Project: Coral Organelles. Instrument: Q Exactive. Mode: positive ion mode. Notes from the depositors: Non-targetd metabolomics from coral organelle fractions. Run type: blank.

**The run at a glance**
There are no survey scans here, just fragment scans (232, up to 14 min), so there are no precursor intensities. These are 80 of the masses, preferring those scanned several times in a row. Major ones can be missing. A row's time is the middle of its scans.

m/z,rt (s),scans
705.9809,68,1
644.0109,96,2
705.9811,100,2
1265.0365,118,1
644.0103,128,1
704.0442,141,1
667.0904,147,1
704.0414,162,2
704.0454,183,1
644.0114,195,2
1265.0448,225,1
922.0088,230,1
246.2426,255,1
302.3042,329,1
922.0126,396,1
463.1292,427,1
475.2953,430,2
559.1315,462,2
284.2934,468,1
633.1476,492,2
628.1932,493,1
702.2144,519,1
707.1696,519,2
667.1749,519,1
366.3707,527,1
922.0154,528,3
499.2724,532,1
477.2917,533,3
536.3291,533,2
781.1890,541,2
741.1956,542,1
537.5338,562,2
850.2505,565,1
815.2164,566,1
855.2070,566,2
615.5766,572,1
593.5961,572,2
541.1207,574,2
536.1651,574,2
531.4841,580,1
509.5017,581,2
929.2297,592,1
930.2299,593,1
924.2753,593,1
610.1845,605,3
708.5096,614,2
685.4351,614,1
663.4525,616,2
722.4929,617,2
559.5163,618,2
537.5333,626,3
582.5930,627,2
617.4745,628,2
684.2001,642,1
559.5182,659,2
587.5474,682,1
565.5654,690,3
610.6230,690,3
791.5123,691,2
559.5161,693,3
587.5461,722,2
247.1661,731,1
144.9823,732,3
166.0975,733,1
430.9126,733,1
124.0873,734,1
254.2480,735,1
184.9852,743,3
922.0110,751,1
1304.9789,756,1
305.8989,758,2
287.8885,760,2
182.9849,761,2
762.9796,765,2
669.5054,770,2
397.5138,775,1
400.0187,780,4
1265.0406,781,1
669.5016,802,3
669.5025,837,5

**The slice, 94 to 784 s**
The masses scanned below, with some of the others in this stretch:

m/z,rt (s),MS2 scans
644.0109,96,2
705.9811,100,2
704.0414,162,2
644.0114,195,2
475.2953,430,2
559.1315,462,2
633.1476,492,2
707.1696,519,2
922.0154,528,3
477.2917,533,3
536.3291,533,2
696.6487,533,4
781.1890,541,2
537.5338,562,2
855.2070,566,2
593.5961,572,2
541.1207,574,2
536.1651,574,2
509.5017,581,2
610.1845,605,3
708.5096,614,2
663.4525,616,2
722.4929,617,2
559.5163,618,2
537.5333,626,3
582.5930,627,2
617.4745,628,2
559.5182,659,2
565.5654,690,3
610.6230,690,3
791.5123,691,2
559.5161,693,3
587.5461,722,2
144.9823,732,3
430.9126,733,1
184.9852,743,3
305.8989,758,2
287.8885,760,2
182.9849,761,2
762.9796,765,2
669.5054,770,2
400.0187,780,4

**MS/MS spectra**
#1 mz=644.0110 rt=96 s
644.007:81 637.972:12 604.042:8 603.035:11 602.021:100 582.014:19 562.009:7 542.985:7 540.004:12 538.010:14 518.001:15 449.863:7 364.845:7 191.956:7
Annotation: Likely inorganic or metal-containing ion. Confidence 0.65.

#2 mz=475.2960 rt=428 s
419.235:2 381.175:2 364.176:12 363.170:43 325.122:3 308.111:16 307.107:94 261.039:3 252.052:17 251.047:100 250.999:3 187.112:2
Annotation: The ion is C28H44O4P+. This scan alone may not settle the call.

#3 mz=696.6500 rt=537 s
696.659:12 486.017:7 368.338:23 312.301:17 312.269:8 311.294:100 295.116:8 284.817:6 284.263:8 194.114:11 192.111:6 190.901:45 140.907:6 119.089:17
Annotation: Best ion formula, uncertain: C43H86NO5+.

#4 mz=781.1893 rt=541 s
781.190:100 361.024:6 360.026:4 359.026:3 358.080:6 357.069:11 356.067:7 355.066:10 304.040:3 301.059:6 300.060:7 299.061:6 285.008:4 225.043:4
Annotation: Likely siloxane background ion. This scan alone may not settle the call. Confidence 0.93.

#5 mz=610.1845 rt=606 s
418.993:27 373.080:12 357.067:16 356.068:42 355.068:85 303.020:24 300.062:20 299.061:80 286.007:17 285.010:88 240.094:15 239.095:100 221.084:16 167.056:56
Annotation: Likely siloxane background ion. Confidence 0.95.

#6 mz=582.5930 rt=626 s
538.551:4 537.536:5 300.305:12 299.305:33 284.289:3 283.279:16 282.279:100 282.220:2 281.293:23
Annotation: Likely N-[2-(hexadecanoylamino)ethyl]octadecanamide, CCCCCCCCCCCCCCCCCC(=O)NCCNC(=O)CCCCCCCCCCCCCCC or a close isomer (C36H72N2O2, [M+NH4]+). Confidence 0.70.
Peak formulas, by exact mass:
m/z 282.279 C18H36NO+
m/z 299.305 C18H39N2O+
m/z 537.536 C34H69N2O2+ (loss of C2H7N)

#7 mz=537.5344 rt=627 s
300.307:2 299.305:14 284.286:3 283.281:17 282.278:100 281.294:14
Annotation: The ion is C34H69N2O2+. This scan alone may not settle the call.

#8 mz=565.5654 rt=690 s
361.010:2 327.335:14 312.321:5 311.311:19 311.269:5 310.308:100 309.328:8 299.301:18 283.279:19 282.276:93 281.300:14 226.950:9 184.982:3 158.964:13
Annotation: The ion is C36H73N2O2+. This scan alone may not settle the call. Some main peaks are unassigned, so the spectrum may be mixed.

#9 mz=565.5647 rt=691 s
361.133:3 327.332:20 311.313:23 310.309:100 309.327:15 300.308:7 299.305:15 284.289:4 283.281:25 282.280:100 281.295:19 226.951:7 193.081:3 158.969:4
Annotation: The ion is C36H73N2O2+. This scan alone may not settle the call.

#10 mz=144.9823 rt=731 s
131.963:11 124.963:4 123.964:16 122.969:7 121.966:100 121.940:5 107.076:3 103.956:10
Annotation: Likely inorganic or metal-containing ion. Confidence 0.80.

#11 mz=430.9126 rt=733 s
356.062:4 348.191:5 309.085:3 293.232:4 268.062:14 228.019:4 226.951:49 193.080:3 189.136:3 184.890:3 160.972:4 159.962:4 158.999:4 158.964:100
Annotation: Likely salt cluster ion. Confidence 0.95.

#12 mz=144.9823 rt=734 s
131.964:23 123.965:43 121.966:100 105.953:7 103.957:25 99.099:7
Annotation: Likely inorganic or metal-containing ion. Confidence 0.80.

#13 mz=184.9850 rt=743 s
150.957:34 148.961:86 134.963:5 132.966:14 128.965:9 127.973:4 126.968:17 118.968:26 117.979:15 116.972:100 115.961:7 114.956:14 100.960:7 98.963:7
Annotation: Likely inorganic or metal-containing ion. Confidence 0.80.

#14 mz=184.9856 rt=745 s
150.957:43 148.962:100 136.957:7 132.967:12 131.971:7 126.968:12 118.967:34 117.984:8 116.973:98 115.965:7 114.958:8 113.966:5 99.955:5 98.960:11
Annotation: Likely inorganic or metal-containing ion. Confidence 0.80.

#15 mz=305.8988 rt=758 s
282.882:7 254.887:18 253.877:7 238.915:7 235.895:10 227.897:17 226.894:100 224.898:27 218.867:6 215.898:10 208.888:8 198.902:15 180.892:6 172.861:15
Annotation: Likely inorganic or metal-containing ion. Confidence 0.65.

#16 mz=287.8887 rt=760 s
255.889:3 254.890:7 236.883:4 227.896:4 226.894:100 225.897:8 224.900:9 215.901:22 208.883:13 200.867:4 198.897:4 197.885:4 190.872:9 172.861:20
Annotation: Likely inorganic or metal-containing ion. Confidence 0.80.

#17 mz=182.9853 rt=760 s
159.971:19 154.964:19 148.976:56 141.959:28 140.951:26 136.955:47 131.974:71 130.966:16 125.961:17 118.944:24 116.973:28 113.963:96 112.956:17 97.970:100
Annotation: Likely inorganic or metal-containing ion. Confidence 0.80.

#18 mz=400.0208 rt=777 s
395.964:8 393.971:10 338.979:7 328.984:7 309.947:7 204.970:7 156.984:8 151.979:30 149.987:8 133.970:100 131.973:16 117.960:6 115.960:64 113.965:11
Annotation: Likely inorganic or metal-containing ion. Confidence 0.80.

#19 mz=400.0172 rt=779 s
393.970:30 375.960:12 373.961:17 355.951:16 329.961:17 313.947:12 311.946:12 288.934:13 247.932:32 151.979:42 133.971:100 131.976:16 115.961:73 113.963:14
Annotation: Likely inorganic or metal-containing ion. Confidence 0.80.

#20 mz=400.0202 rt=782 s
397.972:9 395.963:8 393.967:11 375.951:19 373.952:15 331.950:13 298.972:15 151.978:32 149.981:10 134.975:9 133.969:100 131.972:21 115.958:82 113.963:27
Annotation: Likely inorganic or metal-containing ion. Confidence 0.80.

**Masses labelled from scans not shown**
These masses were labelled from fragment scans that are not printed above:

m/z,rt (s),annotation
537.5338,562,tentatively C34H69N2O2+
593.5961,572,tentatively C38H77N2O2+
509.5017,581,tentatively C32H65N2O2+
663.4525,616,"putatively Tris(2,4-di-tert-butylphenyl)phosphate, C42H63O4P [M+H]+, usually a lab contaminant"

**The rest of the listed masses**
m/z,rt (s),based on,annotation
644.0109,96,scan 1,probably an inorganic or metal-containing ion
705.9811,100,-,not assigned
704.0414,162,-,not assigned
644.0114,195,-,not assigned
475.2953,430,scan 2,probably C28H44O4P+
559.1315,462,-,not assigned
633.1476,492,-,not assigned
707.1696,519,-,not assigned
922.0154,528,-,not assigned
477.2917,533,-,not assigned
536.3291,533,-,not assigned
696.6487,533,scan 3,tentatively C43H86NO5+
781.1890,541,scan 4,probably a siloxane background ion
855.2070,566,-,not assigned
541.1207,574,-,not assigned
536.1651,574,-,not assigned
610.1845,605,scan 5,probably a siloxane background ion
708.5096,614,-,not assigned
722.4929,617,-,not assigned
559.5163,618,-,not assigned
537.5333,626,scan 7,probably C34H69N2O2+
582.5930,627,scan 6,"likely N-[2-(hexadecanoylamino)ethyl]octadecanamide or an isomer, C36H72N2O2 [M+NH4]+, usually a lab contaminant"
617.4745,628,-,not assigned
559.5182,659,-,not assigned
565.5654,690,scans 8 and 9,probably C36H73N2O2+ (the spectrum may be mixed)
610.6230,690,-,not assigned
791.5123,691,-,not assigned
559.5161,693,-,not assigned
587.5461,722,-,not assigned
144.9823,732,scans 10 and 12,probably an inorganic or metal-containing ion
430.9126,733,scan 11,probably a salt cluster ion
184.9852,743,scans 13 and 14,probably an inorganic or metal-containing ion
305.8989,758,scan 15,probably an inorganic or metal-containing ion
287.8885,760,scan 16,probably an inorganic or metal-containing ion
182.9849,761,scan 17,probably an inorganic or metal-containing ion
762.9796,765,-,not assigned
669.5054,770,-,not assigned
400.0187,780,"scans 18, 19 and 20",probably an inorganic or metal-containing ion